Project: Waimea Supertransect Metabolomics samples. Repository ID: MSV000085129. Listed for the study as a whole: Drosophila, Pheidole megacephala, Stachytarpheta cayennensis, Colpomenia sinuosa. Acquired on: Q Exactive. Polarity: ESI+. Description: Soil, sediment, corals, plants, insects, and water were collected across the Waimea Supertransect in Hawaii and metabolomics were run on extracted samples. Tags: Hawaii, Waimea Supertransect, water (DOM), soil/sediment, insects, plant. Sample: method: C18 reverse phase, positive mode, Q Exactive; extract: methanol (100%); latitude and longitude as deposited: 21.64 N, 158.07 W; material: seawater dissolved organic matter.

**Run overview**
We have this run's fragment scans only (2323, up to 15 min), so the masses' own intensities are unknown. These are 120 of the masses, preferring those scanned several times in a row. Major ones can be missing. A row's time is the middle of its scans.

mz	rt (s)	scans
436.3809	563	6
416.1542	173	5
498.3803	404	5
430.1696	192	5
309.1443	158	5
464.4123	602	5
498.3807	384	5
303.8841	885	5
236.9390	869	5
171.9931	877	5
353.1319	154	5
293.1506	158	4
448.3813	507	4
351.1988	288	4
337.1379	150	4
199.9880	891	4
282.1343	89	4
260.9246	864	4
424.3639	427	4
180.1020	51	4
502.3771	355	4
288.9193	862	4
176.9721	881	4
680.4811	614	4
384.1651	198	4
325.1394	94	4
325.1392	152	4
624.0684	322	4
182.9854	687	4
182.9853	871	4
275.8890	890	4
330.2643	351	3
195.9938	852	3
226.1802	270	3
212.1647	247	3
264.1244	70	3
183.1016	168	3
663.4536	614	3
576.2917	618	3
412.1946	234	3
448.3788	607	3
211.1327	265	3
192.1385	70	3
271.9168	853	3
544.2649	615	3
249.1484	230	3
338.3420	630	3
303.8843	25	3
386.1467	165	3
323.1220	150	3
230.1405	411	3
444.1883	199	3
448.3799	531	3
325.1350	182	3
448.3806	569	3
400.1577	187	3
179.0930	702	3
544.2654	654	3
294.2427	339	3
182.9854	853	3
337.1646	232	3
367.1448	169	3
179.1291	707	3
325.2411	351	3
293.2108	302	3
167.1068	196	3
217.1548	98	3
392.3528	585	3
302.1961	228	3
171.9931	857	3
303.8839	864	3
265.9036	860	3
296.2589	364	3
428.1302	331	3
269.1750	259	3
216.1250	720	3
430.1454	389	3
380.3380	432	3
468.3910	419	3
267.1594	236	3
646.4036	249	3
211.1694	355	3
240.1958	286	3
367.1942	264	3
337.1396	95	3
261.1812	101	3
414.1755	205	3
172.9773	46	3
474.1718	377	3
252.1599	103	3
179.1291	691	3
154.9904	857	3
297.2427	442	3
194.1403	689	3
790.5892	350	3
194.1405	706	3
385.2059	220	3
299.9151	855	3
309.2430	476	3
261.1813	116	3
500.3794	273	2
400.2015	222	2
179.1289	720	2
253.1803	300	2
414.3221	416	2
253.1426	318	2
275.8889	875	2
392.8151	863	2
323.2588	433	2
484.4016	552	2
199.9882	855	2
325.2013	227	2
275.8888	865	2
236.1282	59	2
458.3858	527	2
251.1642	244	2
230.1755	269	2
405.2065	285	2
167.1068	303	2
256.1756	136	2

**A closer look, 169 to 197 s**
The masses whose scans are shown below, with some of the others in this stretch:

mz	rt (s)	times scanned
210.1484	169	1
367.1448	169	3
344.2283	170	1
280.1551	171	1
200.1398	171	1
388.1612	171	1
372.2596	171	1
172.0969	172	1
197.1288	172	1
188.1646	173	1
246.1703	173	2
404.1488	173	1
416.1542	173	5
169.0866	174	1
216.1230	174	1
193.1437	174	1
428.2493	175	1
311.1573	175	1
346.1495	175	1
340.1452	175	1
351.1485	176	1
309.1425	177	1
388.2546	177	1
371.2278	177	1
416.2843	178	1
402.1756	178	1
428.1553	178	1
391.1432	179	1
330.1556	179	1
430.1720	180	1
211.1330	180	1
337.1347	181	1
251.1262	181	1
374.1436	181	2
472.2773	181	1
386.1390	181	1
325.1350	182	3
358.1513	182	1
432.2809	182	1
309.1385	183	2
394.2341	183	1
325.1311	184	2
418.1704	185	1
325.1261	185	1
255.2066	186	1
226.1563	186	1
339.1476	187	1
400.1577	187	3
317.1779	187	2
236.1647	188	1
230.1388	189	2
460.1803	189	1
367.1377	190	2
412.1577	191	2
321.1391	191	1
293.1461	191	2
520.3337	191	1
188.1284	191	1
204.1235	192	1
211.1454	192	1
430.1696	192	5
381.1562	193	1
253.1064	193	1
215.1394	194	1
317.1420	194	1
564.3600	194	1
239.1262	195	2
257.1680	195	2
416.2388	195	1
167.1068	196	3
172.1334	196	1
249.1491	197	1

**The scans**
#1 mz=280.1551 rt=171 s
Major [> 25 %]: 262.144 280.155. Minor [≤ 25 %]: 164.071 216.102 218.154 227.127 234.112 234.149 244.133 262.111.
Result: Composition C15H22NO4+; not identified further. Estimated probability 0.99.
Peak formulas, by exact mass:
  218.154 C14H20NO+ loss of CH2O3
  262.144 C15H20NO3+ loss of H2O
  280.155 precursor

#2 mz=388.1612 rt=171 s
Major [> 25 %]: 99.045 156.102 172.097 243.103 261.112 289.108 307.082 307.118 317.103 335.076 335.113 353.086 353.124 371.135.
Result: Composition C17H26NO9+; not identified further. Estimated probability 1.00.
Peak formulas, by exact mass:
  99.045 C5H7O2+
  156.102 C8H14NO2+
  172.097 C8H14NO3+
  243.103 C15H15O3+
  289.108 C16H17O5+
  307.082 C15H15O7+
  307.118 C16H19O6+
  317.103 C17H17O6+
  335.113 C17H19O7+ loss of 2 H2O + NH3
  353.124 C17H21O8+ loss of H2O + NH3
  371.135 C17H23O9+ loss of NH3

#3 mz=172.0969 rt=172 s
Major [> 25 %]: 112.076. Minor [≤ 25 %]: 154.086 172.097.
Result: Likely formula C8H13NO3 ([M+H]+, ion C8H14NO3+). Estimated probability 0.94.
Peak formulas, by exact mass:
  112.076 C6H10NO+ loss of C2H4O2
  154.086 C8H12NO2+ loss of H2O
  172.097 precursor

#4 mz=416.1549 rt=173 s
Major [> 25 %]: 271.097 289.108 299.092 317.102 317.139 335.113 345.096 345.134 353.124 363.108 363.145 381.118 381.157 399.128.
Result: Likely formula C18H22O10 ([M+NH4]+, ion C18H26NO10+). Estimated probability 0.98.
Peak formulas, by exact mass:
  271.097 C16H15O4+
  289.108 C16H17O5+
  299.092 C17H15O5+
  317.102 C17H17O6+
  335.113 C17H19O7+
  353.124 C17H21O8+ loss of CH5NO2
  363.108 C18H19O8+ loss of 2 H2O + NH3
  381.118 C18H21O9+ loss of H2O + NH3

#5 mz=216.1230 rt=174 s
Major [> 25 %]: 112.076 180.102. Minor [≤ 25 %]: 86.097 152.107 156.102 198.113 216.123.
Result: Likely formula C10H17NO4 ([M+H]+, ion C10H18NO4+). Estimated probability 0.92.
Peak formulas, by exact mass:
  86.097 C5H12N+
  112.076 C6H10NO+
  156.102 C8H14NO2+ loss of C2H4O2
  180.102 C10H14NO2+ loss of 2 H2O
  198.113 C10H16NO3+ loss of H2O
  216.123 precursor
Candidates for C10H17NO4 [M+H]+, with the chance of each:
  O=C(O)CC(O)CC(=O)N1CCCCC1 (in silico) (0.12)
  other (0.88)

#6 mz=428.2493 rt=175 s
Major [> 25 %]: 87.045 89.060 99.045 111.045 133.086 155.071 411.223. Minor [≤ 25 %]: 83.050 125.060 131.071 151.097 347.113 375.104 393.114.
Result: Likely formula C18H34O10 ([M+NH4]+, ion C18H38NO10+). Estimated probability 0.97.
Peak formulas, by exact mass:
  83.050 C5H7O+
  87.045 C4H7O2+
  89.060 C4H9O2+
  99.045 C5H7O2+
  111.045 C6H7O2+
  125.060 C7H9O2+
  131.071 C6H11O3+
  133.086 C6H13O3+
  151.097 C6H15O4+
  155.071 C8H11O3+
  411.223 C18H35O10+ loss of NH3

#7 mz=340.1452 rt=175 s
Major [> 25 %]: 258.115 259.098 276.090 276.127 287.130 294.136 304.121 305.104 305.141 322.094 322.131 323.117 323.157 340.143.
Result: Not annotated.

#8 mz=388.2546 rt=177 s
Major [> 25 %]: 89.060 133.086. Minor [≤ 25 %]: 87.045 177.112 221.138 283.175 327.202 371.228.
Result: [M+NH4]+ of C16H34O9: Octaethylene glycol, OCCOCCOCCOCCOCCOCCOCCOCCO. Estimated probability 0.91. Likely class: Organooxygen compounds.
Peak formulas, by exact mass:
  87.045 C4H7O2+
  89.060 C4H9O2+
  133.086 C6H13O3+
  177.112 C8H17O4+
  371.228 C16H35O9+ loss of NH3
Candidates for C16H34O9 [M+NH4]+, with the chance of each:
  Octaethylene glycol, OCCOCCOCCOCCOCCOCCOCCOCCO (0.91)
  other (0.09)

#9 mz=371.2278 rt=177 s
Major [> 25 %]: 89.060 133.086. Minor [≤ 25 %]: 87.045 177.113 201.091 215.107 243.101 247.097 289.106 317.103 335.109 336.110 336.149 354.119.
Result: Elutes with scan 8, and the two masses fit one molecule, C16H34O9, as [M+NH4]+ there and [M+H]+ here. [M+H]+ of C16H34O9; best candidate, uncertain: Octaethylene glycol, OCCOCCOCCOCCOCCOCCOCCOCCO. Estimated probability 0.64.
Peak formulas, by exact mass:
  87.045 C4H7O2+
  89.060 C4H9O2+
  133.086 C6H13O3+
  177.113 C8H17O4+
  201.091 C13H13O2+
Candidates for C16H34O9 [M+H]+, with the chance of each:
  Octaethylene glycol, OCCOCCOCCOCCOCCOCCOCCOCCO (0.64)
  other (0.36)

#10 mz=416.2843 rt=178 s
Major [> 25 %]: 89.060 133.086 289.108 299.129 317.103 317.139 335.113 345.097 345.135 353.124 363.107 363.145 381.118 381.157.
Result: Tentative composition C18H42NO9+. Much of the strong signal is not assigned to this ion.

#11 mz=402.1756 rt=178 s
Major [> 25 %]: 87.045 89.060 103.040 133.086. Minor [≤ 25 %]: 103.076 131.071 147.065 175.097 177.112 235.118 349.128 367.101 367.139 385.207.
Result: Tentative composition C18H28NO9+. Estimated probability 0.60.
Peak formulas, by exact mass:
  87.045 C4H7O2+
  89.060 C4H9O2+
  103.040 C4H7O3+
  103.076 C5H11O2+
  131.071 C6H11O3+
  133.086 C6H13O3+
  147.065 C6H11O4+
  175.097 C8H15O4+
  177.112 C8H17O4+

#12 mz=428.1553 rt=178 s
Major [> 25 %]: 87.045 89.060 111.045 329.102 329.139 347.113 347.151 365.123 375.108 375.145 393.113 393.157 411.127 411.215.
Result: Composition C19H26NO10+; not identified further. Estimated probability 0.99.
Peak formulas, by exact mass:
  87.045 C4H7O2+
  89.060 C4H9O2+
  111.045 C6H7O2+
  347.113 C18H19O7+

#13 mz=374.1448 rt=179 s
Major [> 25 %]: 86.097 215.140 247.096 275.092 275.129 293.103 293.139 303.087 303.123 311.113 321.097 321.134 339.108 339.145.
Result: Composition C16H24NO9+; not identified further. Estimated probability 1.00.
Peak formulas, by exact mass:
  275.092 C15H15O5+
  293.103 C15H17O6+
  303.087 C16H15O6+
  311.113 C15H19O7+ loss of CH5NO2
  321.097 C16H17O7+ loss of 2 H2O + NH3
  339.108 C16H19O8+ loss of H2O + NH3

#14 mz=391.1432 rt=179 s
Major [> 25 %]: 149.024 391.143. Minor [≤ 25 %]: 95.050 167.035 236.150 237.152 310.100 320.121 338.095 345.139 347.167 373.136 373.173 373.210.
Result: Formula candidates: C18H23N4O4S+, score 0.13. Fragments with one fitting formula: 95.050 C6H7O+.

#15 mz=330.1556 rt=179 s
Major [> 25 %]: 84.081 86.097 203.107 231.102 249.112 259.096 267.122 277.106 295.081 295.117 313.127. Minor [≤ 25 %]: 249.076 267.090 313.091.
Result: Composition C15H24NO7+; not identified further. This scan alone may not settle the call.

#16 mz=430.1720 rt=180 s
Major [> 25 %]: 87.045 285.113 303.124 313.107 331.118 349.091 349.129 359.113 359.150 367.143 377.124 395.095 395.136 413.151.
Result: Likely formula C19H24O10 ([M+NH4]+, ion C19H28NO10+). Estimated probability 0.96.
Peak formulas, by exact mass:
  87.045 C4H7O2+
  285.113 C17H17O4+
  303.124 C17H19O5+
  331.118 C18H19O6+
  349.129 C18H21O7+
  359.113 C19H19O7+
  377.124 C19H21O8+ loss of 2 H2O + NH3
  395.136 C19H23O9+ loss of H2O + NH3

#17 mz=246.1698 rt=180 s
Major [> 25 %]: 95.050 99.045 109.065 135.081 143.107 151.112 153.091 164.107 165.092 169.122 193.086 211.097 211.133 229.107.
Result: Composition C12H24NO4+; not identified further. Estimated probability 1.00.
Peak formulas, by exact mass:
  95.050 C6H7O+
  99.045 C5H7O2+
  109.065 C7H9O+
  135.081 C9H11O+
  143.107 C8H15O2+
  151.112 C10H15O+
  153.091 C9H13O2+
  164.107 C10H14NO+
  165.092 C10H13O2+
  169.122 C10H17O2+ loss of C2H7NO2
  211.133 C12H19O3+ loss of H2O + NH3

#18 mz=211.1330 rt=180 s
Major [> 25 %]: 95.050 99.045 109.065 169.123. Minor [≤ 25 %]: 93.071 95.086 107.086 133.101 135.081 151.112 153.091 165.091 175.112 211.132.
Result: Composition C12H19O3+; not identified further. Estimated probability 1.00.
Peak formulas, by exact mass:
  93.071 C7H9+
  95.050 C6H7O+
  95.086 C7H11+
  99.045 C5H7O2+
  107.086 C8H11+
  109.065 C7H9O+
  133.101 C10H13+ loss of C2H6O3
  135.081 C9H11O+ loss of C3H8O2
  151.112 C10H15O+ loss of C2H4O2
  153.091 C9H13O2+ loss of C3H6O
  165.091 C10H13O2+ loss of C2H6O
  169.123 C10H17O2+ loss of C2H2O
  175.112 C12H15O+ loss of 2 H2O
  211.132 precursor

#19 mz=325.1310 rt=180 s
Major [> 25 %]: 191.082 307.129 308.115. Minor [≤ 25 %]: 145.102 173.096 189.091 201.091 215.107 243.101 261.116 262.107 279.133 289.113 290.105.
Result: Losses from the precursor: CH2O2 + H2O to 261.116. Fragments with one fitting formula: 145.102 C11H13+.

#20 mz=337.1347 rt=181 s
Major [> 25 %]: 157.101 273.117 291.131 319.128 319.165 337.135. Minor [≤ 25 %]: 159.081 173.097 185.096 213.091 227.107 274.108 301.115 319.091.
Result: Losses from the precursor: 2 H2O to 301.115, CH2O2 to 291.131. Fragments with one fitting formula: 157.101 C12H13+.

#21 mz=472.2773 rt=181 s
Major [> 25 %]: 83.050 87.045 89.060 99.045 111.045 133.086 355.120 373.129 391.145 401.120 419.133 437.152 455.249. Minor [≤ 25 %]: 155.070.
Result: Fragments with one fitting formula: 133.086 C6H13O3+, 111.045 C6H7O2+, 99.045 C5H7O2+, 89.060 C4H9O2+, 87.045 C4H7O2+, 83.050 C5H7O+. Commonly read as 133.086 (polyethylene glycol unit), 89.060 (polyethylene glycol unit), though other structures fit.

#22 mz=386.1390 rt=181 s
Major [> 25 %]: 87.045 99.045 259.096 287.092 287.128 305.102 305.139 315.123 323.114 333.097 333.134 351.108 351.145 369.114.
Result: Losses from the precursor: NH3 to 369.114. Fragments with one fitting formula: 99.045 C5H7O2+, 87.045 C4H7O2+.

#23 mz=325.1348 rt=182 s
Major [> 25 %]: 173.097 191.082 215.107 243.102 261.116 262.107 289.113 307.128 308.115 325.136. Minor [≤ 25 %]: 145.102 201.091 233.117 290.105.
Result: Probably not a sample metabolite as such: calcium adduct ion, CaC10H27N3O4S+. Estimated probability 0.52.

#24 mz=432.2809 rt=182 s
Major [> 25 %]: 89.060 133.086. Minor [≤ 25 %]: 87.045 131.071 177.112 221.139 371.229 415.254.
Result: Likely Nonaethylene glycol, OCCOCCOCCOCCOCCOCCOCCOCCOCCO (C18H38O10, [M+NH4]+). Estimated probability 0.88. Likely class: Organooxygen compounds.
Peak formulas, by exact mass:
  87.045 C4H7O2+
  89.060 C4H9O2+
  133.086 C6H13O3+
  177.112 C8H17O4+
  415.254 C18H39O10+ loss of NH3
Candidates for C18H38O10 [M+NH4]+, with the chance of each:
  Nonaethylene glycol, OCCOCCOCCOCCOCCOCCOCCOCCOCCO (0.88)
  other (0.12)

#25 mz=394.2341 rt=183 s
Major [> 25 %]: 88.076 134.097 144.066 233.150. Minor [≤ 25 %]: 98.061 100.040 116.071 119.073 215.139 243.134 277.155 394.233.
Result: Tentative composition C20H32N3O5+. Estimated probability 0.51.
Peak formulas, by exact mass:
  88.076 C4H10NO+
  98.061 C5H8NO+
  100.040 C4H6NO2+
  134.097 C9H12N+
  144.066 C6H10NO3+
  215.139 C10H19N2O3+
  233.150 C10H21N2O4+
  394.233 precursor

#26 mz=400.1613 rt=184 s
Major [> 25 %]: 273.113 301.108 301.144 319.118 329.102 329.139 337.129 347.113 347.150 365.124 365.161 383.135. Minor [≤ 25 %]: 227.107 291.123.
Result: Likely formula C18H22O9 ([M+NH4]+, ion C18H26NO9+). Estimated probability 0.95.
Peak formulas, by exact mass:
  273.113 C16H17O4+
  291.123 C16H19O5+
  301.108 C17H17O5+
  319.118 C17H19O6+
  337.129 C17H21O7+ loss of CH5NO2
  347.113 C18H19O7+ loss of 2 H2O + NH3
  365.124 C18H21O8+ loss of H2O + NH3
  383.135 C18H23O9+ loss of NH3

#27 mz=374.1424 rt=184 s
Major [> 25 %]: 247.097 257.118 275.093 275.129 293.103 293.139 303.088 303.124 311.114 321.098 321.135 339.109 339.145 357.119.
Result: Probably not a sample metabolite as such: calcium adduct ion, CaC16H29NO4Cl+. Estimated probability 0.71.

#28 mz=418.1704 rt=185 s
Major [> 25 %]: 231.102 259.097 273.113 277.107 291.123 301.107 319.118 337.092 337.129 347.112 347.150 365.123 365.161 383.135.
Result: Likely formula C18H24O10 ([M+NH4]+, ion C18H28NO10+). Estimated probability 0.92.
Peak formulas, by exact mass:
  259.097 C15H15O4+
  273.113 C16H17O4+
  277.107 C15H17O5+
  291.123 C16H19O5+
  301.107 C17H17O5+
  319.118 C17H19O6+
  337.129 C17H21O7+
  365.123 C18H21O8+ loss of 2 H2O + NH3
  383.135 C18H23O9+ loss of H2O + NH3

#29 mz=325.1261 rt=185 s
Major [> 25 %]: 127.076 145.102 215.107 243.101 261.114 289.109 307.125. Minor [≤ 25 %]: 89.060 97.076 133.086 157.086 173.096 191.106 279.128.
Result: Tentative composition C14H22NaO7+. This scan alone may not settle the call. Estimated probability 0.82.
Peak formulas, by exact mass:
  89.060 C4H9O2+
  127.076 C7H11O2+
  133.086 C6H13O3+
  145.102 C11H13+
  157.086 C8H13O3+
  173.096 C12H13O+
  191.106 C10H16NaO2+

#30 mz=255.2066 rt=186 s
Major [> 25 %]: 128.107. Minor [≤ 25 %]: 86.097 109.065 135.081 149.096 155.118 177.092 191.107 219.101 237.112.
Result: Tentative composition C14H27N2O2+. Estimated probability 0.84.
Peak formulas, by exact mass:
  86.097 C5H12N+
  128.107 C7H14NO+
  155.118 C8H15N2O+

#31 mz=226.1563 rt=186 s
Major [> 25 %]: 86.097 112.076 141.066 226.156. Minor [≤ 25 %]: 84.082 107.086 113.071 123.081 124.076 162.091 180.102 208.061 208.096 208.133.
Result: Fragments with one fitting formula: 141.066 C6H9N2O2+, 113.071 C5H9N2O+, 112.076 C6H10NO+, 86.097 C5H12N+, 84.082 C5H10N+. Commonly read as 86.097 (leucine or isoleucine immonium), though other structures fit.

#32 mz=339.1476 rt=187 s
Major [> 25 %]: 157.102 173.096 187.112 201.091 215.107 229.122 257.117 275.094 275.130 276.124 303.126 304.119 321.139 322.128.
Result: Probably not a sample metabolite as such: calcium adduct ion, CaC16H27O5+. Estimated probability 0.53.

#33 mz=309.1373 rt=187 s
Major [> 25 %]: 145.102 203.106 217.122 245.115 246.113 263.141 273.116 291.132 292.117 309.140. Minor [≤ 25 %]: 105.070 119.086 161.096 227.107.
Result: Losses from the precursor: 2 H2O to 273.116. Fragments with one fitting formula: 145.102 C11H13+, 119.086 C9H11+, 105.070 C8H9+.

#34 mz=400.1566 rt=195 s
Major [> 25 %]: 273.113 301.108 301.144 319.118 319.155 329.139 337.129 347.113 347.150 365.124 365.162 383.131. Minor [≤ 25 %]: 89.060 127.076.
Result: Losses from the precursor: NH3 to 383.131. Fragments with one fitting formula: 127.076 C7H11O2+, 89.060 C4H9O2+. Commonly read as 89.060 (polyethylene glycol unit), though other structures fit.

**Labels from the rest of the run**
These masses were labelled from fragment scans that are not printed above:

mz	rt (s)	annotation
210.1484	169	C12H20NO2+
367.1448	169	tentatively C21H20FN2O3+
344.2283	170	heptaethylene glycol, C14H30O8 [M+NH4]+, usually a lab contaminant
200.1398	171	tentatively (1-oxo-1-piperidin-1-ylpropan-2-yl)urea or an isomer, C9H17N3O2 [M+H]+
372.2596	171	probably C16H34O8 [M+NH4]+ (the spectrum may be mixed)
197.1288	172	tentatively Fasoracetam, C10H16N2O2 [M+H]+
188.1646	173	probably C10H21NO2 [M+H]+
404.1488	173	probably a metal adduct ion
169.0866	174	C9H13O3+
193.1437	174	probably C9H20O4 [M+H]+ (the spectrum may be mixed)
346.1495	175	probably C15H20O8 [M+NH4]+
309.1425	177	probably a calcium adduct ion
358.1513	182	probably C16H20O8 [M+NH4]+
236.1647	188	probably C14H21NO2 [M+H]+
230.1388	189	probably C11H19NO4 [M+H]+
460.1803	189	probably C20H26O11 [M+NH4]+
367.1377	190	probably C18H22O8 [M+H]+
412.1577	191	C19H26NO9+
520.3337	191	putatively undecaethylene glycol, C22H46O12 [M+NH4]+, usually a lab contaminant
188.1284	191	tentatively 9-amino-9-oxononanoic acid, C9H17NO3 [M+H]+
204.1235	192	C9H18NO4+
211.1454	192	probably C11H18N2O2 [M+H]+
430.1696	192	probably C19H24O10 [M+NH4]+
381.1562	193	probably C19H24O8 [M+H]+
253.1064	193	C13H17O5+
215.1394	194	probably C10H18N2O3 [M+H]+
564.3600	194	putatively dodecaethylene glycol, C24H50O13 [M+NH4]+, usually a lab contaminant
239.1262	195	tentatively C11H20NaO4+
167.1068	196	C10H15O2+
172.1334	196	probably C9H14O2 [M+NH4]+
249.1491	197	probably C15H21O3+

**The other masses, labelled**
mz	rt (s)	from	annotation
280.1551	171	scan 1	C15H22NO4+
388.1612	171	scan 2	C17H26NO9+
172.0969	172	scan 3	probably C8H13NO3 [M+H]+
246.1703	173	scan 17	C12H24NO4+
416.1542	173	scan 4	probably C18H22O10 [M+NH4]+
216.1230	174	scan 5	probably C10H17NO4 [M+H]+
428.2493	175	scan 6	probably C18H34O10 [M+NH4]+
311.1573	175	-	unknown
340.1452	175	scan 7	unknown
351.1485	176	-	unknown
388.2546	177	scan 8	Octaethylene glycol, C16H34O9 [M+NH4]+, usually a lab contaminant
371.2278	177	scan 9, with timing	probably [M+H]+ of the molecule that gives 388.2546 (Octaethylene glycol), usually a lab contaminant
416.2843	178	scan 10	tentatively C18H42NO9+ (the spectrum may be mixed)
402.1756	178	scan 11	tentatively C18H28NO9+
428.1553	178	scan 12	C19H26NO10+
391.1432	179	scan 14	unknown
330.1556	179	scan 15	probably C15H24NO7+
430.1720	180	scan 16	probably C19H24O10 [M+NH4]+
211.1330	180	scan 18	C12H19O3+
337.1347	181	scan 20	unknown
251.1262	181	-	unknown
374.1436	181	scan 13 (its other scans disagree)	C16H24NO9+
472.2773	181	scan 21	unknown
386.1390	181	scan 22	unknown
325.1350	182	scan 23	probably a calcium adduct ion
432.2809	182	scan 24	likely Nonaethylene glycol, C18H38O10 [M+NH4]+, usually a lab contaminant
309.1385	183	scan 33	unknown
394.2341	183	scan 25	tentatively C20H32N3O5+
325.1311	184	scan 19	unknown
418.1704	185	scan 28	probably C18H24O10 [M+NH4]+
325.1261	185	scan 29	tentatively C14H22NaO7+
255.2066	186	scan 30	tentatively C14H27N2O2+
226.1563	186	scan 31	unknown
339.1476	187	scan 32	probably a calcium adduct ion
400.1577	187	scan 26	probably C18H22O9 [M+NH4]+
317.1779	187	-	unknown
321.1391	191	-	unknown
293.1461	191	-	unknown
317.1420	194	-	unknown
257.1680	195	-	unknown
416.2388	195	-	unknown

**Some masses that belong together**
- At 177 s, 2 masses probably come from one molecule, Octaethylene glycol (C16H34O9), usually a lab contaminant: 388.2546 [M+NH4]+ and 371.2278 [M+H]+.